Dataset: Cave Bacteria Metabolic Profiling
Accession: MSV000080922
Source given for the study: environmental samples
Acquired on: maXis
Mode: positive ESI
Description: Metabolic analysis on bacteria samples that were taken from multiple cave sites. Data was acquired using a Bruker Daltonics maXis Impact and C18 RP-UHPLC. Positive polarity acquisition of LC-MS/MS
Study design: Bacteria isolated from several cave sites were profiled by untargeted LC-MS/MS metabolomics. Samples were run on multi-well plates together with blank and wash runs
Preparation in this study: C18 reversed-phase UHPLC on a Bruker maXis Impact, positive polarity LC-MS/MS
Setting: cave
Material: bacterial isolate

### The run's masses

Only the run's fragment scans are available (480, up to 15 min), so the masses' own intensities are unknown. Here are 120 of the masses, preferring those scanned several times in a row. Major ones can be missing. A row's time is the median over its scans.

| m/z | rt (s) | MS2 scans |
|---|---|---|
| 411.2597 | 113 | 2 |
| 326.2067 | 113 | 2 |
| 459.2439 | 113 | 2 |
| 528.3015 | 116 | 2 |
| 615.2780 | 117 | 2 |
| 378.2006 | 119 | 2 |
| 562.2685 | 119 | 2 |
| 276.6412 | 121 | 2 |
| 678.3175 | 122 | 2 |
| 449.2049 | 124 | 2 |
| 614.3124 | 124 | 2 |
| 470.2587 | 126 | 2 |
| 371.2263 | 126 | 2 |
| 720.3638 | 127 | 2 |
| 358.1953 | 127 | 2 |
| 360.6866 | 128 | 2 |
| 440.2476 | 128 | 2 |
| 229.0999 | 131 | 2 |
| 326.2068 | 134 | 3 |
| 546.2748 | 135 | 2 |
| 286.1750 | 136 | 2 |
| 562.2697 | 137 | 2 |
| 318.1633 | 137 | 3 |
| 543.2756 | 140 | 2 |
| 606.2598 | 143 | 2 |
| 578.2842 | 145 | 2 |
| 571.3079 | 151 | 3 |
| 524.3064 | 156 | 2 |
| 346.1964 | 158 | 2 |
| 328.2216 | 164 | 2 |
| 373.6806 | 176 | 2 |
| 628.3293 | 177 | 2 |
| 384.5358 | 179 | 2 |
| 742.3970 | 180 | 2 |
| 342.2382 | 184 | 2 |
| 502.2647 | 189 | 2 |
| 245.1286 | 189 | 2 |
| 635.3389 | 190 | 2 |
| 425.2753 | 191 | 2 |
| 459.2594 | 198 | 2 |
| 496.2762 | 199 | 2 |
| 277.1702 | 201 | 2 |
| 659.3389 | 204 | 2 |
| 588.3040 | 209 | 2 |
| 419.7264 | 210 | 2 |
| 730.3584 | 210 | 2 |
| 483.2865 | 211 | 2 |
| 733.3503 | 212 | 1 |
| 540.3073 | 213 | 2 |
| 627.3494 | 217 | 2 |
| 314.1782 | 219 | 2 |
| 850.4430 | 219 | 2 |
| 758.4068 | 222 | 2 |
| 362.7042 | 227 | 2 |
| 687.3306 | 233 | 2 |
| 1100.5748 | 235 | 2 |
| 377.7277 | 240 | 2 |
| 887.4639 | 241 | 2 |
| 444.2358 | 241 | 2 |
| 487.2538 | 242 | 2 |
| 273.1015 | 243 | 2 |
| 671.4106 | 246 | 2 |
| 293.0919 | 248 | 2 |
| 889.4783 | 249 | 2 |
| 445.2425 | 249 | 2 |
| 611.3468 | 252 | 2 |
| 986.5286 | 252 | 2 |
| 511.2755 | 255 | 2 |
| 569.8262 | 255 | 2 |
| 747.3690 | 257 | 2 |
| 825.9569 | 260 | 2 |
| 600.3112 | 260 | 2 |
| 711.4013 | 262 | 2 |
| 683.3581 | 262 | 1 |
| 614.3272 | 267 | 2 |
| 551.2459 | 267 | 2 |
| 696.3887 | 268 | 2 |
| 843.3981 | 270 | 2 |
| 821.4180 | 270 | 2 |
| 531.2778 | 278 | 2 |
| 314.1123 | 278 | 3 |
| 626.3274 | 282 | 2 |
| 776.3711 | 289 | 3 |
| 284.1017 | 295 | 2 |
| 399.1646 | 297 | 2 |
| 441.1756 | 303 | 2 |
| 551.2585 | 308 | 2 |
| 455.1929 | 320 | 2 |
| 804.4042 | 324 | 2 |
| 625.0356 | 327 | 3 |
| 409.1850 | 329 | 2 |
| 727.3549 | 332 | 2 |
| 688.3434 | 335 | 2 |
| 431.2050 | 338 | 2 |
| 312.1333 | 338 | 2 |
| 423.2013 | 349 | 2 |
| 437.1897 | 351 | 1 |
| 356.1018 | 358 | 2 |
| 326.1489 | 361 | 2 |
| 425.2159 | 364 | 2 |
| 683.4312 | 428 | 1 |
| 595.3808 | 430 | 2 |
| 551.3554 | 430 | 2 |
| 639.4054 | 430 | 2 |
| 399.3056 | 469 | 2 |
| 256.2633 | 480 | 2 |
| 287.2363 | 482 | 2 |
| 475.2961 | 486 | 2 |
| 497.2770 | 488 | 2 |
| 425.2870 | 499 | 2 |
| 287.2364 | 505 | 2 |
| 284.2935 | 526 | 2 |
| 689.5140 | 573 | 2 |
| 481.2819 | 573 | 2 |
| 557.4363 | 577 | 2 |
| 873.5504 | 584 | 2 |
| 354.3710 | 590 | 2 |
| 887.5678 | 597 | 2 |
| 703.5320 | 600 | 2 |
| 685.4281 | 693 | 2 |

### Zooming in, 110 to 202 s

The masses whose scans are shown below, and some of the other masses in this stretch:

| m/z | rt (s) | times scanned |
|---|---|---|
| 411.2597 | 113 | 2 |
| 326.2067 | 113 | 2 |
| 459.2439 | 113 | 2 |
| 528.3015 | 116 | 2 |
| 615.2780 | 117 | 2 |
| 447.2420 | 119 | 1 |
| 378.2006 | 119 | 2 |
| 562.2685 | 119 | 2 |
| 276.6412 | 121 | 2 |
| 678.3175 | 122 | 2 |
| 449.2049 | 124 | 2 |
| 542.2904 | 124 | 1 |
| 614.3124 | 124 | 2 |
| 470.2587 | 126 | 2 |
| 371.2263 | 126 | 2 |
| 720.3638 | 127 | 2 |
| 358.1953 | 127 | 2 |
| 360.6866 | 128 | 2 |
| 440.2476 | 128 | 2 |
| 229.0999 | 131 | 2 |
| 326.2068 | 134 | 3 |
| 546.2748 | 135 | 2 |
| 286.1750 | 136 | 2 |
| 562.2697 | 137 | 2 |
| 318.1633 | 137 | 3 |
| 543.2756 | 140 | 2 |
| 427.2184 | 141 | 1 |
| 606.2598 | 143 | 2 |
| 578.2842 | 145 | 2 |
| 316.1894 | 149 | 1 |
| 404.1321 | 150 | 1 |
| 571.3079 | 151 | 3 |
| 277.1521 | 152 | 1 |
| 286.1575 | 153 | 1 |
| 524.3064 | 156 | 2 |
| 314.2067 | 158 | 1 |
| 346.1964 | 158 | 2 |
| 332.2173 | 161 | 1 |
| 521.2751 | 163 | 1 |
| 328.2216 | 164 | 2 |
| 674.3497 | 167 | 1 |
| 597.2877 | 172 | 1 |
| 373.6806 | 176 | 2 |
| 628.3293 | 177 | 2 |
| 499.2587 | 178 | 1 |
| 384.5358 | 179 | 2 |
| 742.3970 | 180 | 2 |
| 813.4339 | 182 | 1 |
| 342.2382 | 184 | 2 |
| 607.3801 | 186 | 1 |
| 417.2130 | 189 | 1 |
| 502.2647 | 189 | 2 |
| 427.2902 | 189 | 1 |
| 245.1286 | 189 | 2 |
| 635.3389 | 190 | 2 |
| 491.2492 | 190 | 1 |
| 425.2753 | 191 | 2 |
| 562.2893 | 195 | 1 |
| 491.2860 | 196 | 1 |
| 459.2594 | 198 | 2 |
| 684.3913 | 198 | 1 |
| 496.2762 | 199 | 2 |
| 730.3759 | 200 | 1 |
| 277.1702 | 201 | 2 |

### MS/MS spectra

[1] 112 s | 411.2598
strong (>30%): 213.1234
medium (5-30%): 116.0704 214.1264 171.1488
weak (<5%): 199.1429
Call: [M+H]+ of C20H34N4O5; probably CC(C)C(N)C(=O)NC(C(=O)N1CCCC1C(=O)N1CCCC1C(=O)O)C(C)C or a near isomer. Class: Polypeptides.
Fragment ions:
- 213.1234 C10H17N2O3+
- 171.1488 C9H19N2O+
- 116.0704 C5H10NO2+

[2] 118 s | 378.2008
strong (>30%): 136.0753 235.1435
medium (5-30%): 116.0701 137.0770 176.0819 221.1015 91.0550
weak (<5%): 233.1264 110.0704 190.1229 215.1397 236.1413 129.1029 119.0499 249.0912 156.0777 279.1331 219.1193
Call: [M+H]+ of C19H27N3O5; probably Tyr-Val-Pro, CC(C)C(NC(=O)C(N)Cc1ccc(O)cc1)C(=O)N1CCCC1C(=O)O or a near isomer. Class: Carboxylic acids and derivatives.
Fragment ions:
- 235.1435 C13H19N2O2+
- 215.1397 C10H19N2O3+
- 190.1229 C12H16NO+
- 176.0819 C9H10N3O+
- 136.0753 C8H10NO+
- 116.0701 C5H10NO2+
- 110.0704 C5H8N3+
- 91.0550 C7H7+

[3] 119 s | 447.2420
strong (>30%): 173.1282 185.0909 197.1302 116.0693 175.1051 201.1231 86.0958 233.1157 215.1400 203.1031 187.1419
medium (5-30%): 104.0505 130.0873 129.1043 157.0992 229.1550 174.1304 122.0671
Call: Small ions: 116.0693 C5H10NO2+, 86.0958 C5H12N+. No confident formula. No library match.

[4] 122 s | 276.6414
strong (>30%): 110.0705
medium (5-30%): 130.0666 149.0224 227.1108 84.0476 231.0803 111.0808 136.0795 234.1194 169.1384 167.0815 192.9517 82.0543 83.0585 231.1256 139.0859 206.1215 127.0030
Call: No confident formula. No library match.

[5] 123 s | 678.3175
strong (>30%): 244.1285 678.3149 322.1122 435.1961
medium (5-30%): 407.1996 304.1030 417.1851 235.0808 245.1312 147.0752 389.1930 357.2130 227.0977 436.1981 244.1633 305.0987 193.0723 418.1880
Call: Tentative composition C29H44N9O10+.

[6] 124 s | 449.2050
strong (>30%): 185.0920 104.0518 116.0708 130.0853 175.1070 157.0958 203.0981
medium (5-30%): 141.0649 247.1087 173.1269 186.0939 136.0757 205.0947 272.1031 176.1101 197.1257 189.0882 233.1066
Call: Tentatively CSCCC(NC(=O)C(NC(=O)C(N)C(C)O)C(C)O)C(=O)N1CCCC1C(=O)O or a related isomer (C18H32N4O7S, [M+H]+).
Fragment ions:
- 247.1087 C10H19N2O3S+
- 197.1257 C5H17N4O4+
- 189.0882 C7H13N2O4+
- 185.0920 C8H13N2O3+
- 175.1070 C7H15N2O3+
- 173.1269 C8H17N2O2+
- 157.0958 C7H13N2O2+
- 141.0649 C6H9N2O2+
- 136.0757 C8H10NO+
- 130.0853 C6H12NO2+
- 116.0708 C5H10NO2+
- 104.0518 C4H10NS+

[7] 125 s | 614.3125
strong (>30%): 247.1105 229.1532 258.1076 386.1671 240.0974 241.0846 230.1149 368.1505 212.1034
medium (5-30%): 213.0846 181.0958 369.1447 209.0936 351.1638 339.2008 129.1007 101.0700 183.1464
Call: Likely formula C26H43N7O10 ([M+H]+, ion C26H44N7O10+). Class: Polypeptides.
Fragment ions:
- 369.1447 C15H21N4O7+
- 368.1505 C10H22N7O8+
- 229.1532 C11H21N2O3+
- 212.1034 C9H14N3O3+
- 209.0936 C10H13N2O3+
- 101.0700 C4H9N2O+

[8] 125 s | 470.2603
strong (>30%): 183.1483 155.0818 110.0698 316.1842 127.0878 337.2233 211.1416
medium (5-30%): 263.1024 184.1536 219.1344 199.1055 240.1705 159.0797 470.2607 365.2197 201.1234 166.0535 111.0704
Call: Tentative composition C21H36N5O7+.
Fragment ions:
- 470.2607 C21H36N5O7+ (precursor)
- 365.2197 C18H29N4O4+
- 263.1024 C13H15N2O4+
- 240.1705 C12H22N3O2+
- 219.1344 C9H19N2O4+
- 211.1416 C6H19N4O4+
- 201.1234 C9H17N2O3+
- 199.1055 C4H15N4O5+
- 183.1483 C10H19N2O+
- 159.0797 C11H11O+
- 155.0818 C7H11N2O2+
- 127.0878 C6H11N2O+
- 110.0698 C5H8N3+
Chance of each structure for C21H35N5O7 [M+H]+:
- CCC(C)C(NC(=O)C1CCCN1C(=O)C1CCCN1C(=O)CN)C(=O)NC(CO)C(=O)O (in silico) (14%)
- none of these (86%)

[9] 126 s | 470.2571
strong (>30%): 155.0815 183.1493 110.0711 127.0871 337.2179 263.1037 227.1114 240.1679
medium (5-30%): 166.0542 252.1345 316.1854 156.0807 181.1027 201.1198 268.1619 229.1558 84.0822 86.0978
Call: Small ions: 86.0978 C5H12N+, 84.0822 C5H10N+. No confident formula. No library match.

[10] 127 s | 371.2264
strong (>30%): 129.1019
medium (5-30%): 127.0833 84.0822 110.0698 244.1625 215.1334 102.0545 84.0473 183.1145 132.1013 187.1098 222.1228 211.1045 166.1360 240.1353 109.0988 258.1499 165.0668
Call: Small ions: 102.0545 C4H8NO2+, 84.0822 C5H10N+. No confident formula. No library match.

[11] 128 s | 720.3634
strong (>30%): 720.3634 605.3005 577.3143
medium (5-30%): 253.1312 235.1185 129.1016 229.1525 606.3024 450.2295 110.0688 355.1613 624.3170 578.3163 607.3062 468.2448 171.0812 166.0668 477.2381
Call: Formula candidates: C43H50N3O7+ 0.16. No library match.

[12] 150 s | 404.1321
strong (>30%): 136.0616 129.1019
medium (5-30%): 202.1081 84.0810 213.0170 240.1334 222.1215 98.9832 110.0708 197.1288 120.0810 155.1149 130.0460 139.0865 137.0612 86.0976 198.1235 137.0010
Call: Tentative composition C14H23N5O7P+.
Fragment ions:
- 137.0612 C8H9O2+
- 129.1019 C6H13N2O+
- 120.0810 C8H10N+
- 110.0708 C5H8N3+
- 98.9832 H4O4P+
- 86.0976 C5H12N+
- 84.0810 C5H10N+

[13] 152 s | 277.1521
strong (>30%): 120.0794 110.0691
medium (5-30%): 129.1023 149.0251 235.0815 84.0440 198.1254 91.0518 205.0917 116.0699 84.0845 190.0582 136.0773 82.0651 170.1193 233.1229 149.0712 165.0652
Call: Small ions: 116.0699 C5H10NO2+. No confident formula. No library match.

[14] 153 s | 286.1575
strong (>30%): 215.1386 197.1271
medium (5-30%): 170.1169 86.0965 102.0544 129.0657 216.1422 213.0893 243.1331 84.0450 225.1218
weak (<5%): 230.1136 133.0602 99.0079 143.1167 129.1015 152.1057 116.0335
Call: Small ions: 102.0544 C4H8NO2+, 86.0965 C5H12N+, 84.0450 C4H6NO+. No confident formula. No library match.

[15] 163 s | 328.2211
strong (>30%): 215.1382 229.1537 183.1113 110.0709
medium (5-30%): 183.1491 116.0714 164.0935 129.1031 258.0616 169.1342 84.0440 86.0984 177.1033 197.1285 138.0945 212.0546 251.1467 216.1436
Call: Likely formula C16H29N3O4 ([M+H]+, ion C16H30N3O4+). A better scan would help confirm this.
Fragment ions:
- 229.1537 C11H21N2O3+
- 215.1382 C10H19N2O3+
- 197.1285 C10H17N2O2+
- 183.1491 C10H19N2O+
- 183.1113 C9H15N2O2+
- 177.1033 C10H13N2O+
- 169.1342 C9H17N2O+
- 164.0935 C6H14NO4+
- 129.1031 C6H13N2O+
- 116.0714 C5H10NO2+
- 110.0709 C5H8N3+
- 84.0440 C4H6NO+
Chance of each structure for C16H29N3O4 [M+H]+:
- Ile-Pro-Val, CCC(C)C(N)C(=O)N1CCCC1C(=O)NC(C(=O)O)C(C)C (25%)
- Leu-Pro-Val, CC(C)CC(N)C(=O)N1CCCC1C(=O)NC(C(=O)O)C(C)C (12%)
- Diprotin B, CC(C)CC(NC(=O)C1CCCN1C(=O)C(N)C(C)C)C(=O)O (7%)
- CCC(C)C(NC(=O)C1CCCN1C(=O)C(N)C(C)C)C(=O)O (5%)
- none of these (51%)

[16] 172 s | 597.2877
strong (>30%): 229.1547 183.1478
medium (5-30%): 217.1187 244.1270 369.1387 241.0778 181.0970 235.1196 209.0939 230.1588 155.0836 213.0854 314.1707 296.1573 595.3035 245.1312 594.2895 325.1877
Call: Likely formula C26H40N6O10 ([M+H]+, ion C26H41N6O10+).
Fragment ions:
- 229.1547 C11H21N2O3+
- 181.0970 C9H13N2O2+

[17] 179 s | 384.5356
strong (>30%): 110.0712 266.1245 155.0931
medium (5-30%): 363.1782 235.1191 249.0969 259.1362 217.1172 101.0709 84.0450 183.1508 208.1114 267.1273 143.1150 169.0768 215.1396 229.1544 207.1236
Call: Small ions: 101.0709 C4H9N2O+, 84.0450 C4H6NO+. No confident formula. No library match.

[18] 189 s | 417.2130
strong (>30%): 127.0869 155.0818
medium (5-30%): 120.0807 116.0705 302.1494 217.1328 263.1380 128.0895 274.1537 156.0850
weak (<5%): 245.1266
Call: Likely formula C21H28N4O5 ([M+H]+, ion C21H29N4O5+). Class: Polypeptides.
Fragment ions:
- 302.1494 C16H20N3O3+
- 274.1537 C15H20N3O2+
- 217.1328 C13H17N2O+
- 155.0818 C7H11N2O2+
- 127.0869 C6H11N2O+
- 120.0807 C8H10N+
- 116.0705 C5H10NO2+
Chance of each structure for C21H28N4O5 [M+H]+:
- NCC(=O)N1CCCC1C(=O)NC(Cc1ccccc1)C(=O)N1CCCC1C(=O)O (in silico) (21%)
- none of these (79%)

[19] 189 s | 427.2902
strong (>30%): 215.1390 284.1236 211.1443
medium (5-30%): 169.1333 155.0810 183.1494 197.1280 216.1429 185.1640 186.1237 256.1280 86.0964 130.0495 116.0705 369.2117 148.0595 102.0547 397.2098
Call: Likely formula C21H38N4O5 ([M+H]+, ion C21H39N4O5+). Class: Polypeptides.
Fragment ions:
- 369.2117 C17H29N4O5+
- 284.1236 C12H18N3O5+
- 256.1280 C11H18N3O4+
- 215.1390 C10H19N2O3+
- 211.1443 C11H19N2O2+
- 197.1280 C10H17N2O2+
- 186.1237 C8H16N3O2+
- 185.1640 C10H21N2O+
- 183.1494 C10H19N2O+
- 169.1333 C9H17N2O+
- 155.0810 C7H11N2O2+
- 148.0595 C5H10NO4+
- 130.0495 C5H8NO3+
- 116.0705 C5H10NO2+
- 102.0547 C4H8NO2+
- 86.0964 C5H12N+
Chance of each structure for C21H38N4O5 [M+H]+:
- CC(C)CC(NC(=O)C(N)C(C)C)C(=O)N1CCCC1C(=O)NC(C(=O)O)C(C)C (17%)
- CCC(C)C(NC(=O)C(N)C(C)C)C(=O)N1CCCC1C(=O)NC(C(=O)O)C(C)C (in silico) (9%)
- none of these (74%)

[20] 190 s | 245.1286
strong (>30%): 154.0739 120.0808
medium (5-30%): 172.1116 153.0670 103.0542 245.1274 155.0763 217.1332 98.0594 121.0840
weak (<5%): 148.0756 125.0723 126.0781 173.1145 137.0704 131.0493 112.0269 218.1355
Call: Composition C14H17N2O2+; not identified further. Class: Carboxylic acids and derivatives. Possibly formed in the source.
Fragment ions:
- 245.1274 C14H17N2O2+ (precursor)
- 217.1332 C13H17N2O+
- 172.1116 C12H14N+
- 153.0670 C7H9N2O2+
- 148.0756 C9H10NO+
- 137.0704 C7H9N2O+
- 125.0723 C6H9N2O+
- 120.0808 C8H10N+
- 103.0542 C8H7+
- 98.0594 C5H8NO+

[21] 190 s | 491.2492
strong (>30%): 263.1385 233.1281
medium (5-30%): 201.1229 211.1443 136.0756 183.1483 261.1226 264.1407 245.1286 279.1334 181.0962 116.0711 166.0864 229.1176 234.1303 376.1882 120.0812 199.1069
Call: Likely formula C24H34N4O7 ([M+H]+, ion C24H35N4O7+). Class: Carboxylic acids and derivatives.
Fragment ions:
- 376.1882 C19H26N3O5+
- 263.1385 C14H19N2O3+
- 245.1286 C14H17N2O2+
- 233.1281 C13H17N2O2+
- 229.1176 C10H17N2O4+
- 211.1443 C11H19N2O2+
- 201.1229 C9H17N2O3+
- 199.1069 C9H15N2O3+
- 183.1483 C10H19N2O+
- 181.0962 C9H13N2O2+
- 166.0864 C9H12NO2+
- 136.0756 C8H10NO+
- 120.0812 C8H10N+
- 116.0711 C5H10NO2+
Chance of each structure for C24H34N4O7 [M+H]+:
- CCC(C)C(NC(=O)C(N)CC(=O)O)C(=O)N1CCCC1C(=O)NC(Cc1ccccc1)C(=O)O (14%)
- CC(C)C(NC(=O)C(N)CCC(=O)O)C(=O)N1CCCC1C(=O)NC(Cc1ccccc1)C(=O)O (in silico) (12%)
- none of these (74%)

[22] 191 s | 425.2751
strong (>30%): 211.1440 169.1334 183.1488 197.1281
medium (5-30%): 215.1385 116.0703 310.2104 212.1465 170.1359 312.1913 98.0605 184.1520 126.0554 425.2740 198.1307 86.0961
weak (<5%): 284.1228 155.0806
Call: Likely formula C21H36N4O5 ([M+H]+, ion C21H37N4O5+).
Fragment ions:
- 425.2740 C21H37N4O5+ (precursor)
- 312.1913 C15H26N3O4+
- 310.2104 C16H28N3O3+
- 284.1228 C12H18N3O5+
- 215.1385 C10H19N2O3+
- 211.1440 C11H19N2O2+
- 197.1281 C10H17N2O2+
- 183.1488 C10H19N2O+
- 169.1334 C9H17N2O+
- 155.0806 C7H11N2O2+
- 126.0554 C6H8NO2+
- 116.0703 C5H10NO2+
- 98.0605 C5H8NO+
- 86.0961 C5H12N+
Chance of each structure for C21H36N4O5 [M+H]+:
- CC(C)CC(N)C(=O)N1CCCC1C(=O)NC(C(=O)N1CCCC1C(=O)O)C(C)C (in silico) (14%)
- CCC(C)C(N)C(=O)N1CCCC1C(=O)NC(C(=O)N1CCCC1C(=O)O)C(C)C (in silico) (4%)
- none of these (82%)

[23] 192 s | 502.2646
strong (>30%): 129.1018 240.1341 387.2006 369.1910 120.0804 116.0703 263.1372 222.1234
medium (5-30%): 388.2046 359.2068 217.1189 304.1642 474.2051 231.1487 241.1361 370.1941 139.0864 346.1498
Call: Likely formula C25H35N5O6 ([M+H]+, ion C25H36N5O6+).
Fragment ions:
- 387.2006 C20H27N4O4+
- 369.1910 C20H25N4O3+
- 359.2068 C19H27N4O3+
- 346.1498 C16H20N5O4+
- 240.1341 C11H18N3O3+
- 231.1487 C14H19N2O+
- 222.1234 C11H16N3O2+
- 217.1189 C9H17N2O4+
- 139.0864 C7H11N2O+
- 129.1018 C6H13N2O+
- 120.0804 C8H10N+
- 116.0703 C5H10NO2+

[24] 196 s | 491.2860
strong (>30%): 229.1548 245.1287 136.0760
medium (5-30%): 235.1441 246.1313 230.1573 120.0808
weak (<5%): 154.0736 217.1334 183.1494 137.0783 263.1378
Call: Composition C25H39N4O6+; not identified further. Class: Carboxylic acids and derivatives.
Fragment ions:
- 245.1287 C14H17N2O2+
- 235.1441 C13H19N2O2+
- 229.1548 C11H21N2O3+
- 136.0760 C8H10NO+
- 120.0808 C8H10N+

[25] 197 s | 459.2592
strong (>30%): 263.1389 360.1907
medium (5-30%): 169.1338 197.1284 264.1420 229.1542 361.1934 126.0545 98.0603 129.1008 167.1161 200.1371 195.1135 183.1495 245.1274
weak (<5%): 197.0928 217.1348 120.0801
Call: Likely formula C24H34N4O5 ([M+H]+, ion C24H35N4O5+).
Fragment ions:
- 360.1907 C19H26N3O4+
- 263.1389 C14H19N2O3+
- 229.1542 C11H21N2O3+
- 217.1348 C13H17N2O+
- 197.1284 C10H17N2O2+
- 197.0928 C9H13N2O3+
- 195.1135 C10H15N2O2+
- 183.1495 C10H19N2O+
- 169.1338 C9H17N2O+
- 167.1161 C9H15N2O+
- 129.1008 C6H13N2O+
- 126.0545 C6H8NO2+
- 98.0603 C5H8NO+
Chance of each structure for C24H34N4O5 [M+H]+:
- CC(C)C(N)C(=O)N1CCCC1C(=O)N1CCCC1C(=O)NC(Cc1ccccc1)C(=O)O (in silico) (23%)
- none of these (77%)

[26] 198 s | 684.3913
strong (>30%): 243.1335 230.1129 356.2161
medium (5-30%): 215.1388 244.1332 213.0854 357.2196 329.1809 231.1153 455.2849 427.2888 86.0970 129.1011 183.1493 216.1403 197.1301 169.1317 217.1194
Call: Likely formula C31H53N7O10 ([M+H]+, ion C31H54N7O10+). Class: Carboxylic acids and derivatives.
Fragment ions:
- 215.1388 C10H19N2O3+
- 197.1301 C10H17N2O2+
- 183.1493 C10H19N2O+
- 86.0970 C5H12N+

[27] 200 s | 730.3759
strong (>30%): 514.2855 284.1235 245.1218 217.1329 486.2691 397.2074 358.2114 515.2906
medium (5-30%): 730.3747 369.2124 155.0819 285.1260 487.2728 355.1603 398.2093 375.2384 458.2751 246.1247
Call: Formula candidates: C39H56NO12+ 0.09. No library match.

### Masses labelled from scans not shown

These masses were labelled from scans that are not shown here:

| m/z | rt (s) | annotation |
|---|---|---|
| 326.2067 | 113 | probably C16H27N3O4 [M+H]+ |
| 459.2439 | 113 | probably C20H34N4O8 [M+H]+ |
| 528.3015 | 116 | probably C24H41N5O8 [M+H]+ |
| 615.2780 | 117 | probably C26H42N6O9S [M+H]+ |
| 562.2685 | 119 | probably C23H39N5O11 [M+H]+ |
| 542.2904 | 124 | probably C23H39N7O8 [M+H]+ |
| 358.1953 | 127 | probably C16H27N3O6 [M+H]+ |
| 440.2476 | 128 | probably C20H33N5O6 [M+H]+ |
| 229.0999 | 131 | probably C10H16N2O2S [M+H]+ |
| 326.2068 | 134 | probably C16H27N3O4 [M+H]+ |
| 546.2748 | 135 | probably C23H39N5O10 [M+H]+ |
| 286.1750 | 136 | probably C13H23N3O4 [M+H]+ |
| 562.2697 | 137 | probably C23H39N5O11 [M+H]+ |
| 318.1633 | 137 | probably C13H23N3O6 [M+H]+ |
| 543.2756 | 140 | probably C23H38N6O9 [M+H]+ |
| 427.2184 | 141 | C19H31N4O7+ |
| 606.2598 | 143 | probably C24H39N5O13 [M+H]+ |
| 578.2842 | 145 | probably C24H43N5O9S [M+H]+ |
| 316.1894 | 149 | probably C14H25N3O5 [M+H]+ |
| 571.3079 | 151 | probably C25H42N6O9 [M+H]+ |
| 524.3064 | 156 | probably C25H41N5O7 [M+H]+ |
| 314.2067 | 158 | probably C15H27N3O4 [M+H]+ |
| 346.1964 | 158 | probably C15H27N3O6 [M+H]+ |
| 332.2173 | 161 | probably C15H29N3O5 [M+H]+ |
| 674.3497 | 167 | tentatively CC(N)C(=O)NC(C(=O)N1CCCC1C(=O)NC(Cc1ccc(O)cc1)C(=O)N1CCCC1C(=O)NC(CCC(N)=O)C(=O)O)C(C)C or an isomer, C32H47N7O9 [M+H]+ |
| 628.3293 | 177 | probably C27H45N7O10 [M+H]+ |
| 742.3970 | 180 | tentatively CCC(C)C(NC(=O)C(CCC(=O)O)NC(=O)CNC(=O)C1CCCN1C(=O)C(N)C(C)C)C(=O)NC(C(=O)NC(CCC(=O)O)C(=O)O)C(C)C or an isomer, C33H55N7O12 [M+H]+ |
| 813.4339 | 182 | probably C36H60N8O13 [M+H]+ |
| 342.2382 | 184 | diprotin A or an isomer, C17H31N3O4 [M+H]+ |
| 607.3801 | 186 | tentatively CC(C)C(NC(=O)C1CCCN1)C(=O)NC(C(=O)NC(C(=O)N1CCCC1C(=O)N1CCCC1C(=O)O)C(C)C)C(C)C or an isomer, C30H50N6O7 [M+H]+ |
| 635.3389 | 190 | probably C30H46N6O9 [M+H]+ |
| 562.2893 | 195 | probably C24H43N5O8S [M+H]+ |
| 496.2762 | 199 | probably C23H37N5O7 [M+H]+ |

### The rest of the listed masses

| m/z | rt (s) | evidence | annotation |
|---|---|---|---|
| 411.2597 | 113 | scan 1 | likely CC(C)C(N)C(=O)NC(C(=O)N1CCCC1C(=O)N1CCCC1C(=O)O)C(C)C or an isomer, C20H34N4O5 [M+H]+ |
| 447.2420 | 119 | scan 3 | unlabelled |
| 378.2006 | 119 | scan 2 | likely Tyr-Val-Pro or an isomer, C19H27N3O5 [M+H]+ |
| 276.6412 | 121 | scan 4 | unlabelled |
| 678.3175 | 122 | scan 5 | tentatively C29H44N9O10+ |
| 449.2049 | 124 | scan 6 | tentatively CSCCC(NC(=O)C(NC(=O)C(N)C(C)O)C(C)O)C(=O)N1CCCC1C(=O)O or an isomer, C18H32N4O7S [M+H]+ |
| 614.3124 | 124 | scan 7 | probably C26H43N7O10 [M+H]+ |
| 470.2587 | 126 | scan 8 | tentatively C21H36N5O7+ |
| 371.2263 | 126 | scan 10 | unlabelled |
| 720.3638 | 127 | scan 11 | unlabelled |
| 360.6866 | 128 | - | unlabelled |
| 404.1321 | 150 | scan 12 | tentatively C14H23N5O7P+ |
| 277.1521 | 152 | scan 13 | unlabelled |
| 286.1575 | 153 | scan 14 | unlabelled |
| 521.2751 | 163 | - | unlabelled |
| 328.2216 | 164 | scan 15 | probably C16H29N3O4 [M+H]+ |
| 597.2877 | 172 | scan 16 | probably C26H40N6O10 [M+H]+ |
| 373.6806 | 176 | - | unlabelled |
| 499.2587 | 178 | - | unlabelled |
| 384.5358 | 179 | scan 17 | unlabelled |
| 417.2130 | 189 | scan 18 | probably C21H28N4O5 [M+H]+ |
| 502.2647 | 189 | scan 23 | probably C25H35N5O6 [M+H]+ |
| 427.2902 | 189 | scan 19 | probably C21H38N4O5 [M+H]+ |
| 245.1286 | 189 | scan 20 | C14H17N2O2+ |
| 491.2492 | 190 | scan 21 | probably C24H34N4O7 [M+H]+ |
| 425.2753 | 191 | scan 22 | probably C21H36N4O5 [M+H]+ |
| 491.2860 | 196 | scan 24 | C25H39N4O6+ |
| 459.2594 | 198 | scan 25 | probably C24H34N4O5 [M+H]+ |
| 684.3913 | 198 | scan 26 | probably C31H53N7O10 [M+H]+ |
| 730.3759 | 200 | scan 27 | unlabelled |
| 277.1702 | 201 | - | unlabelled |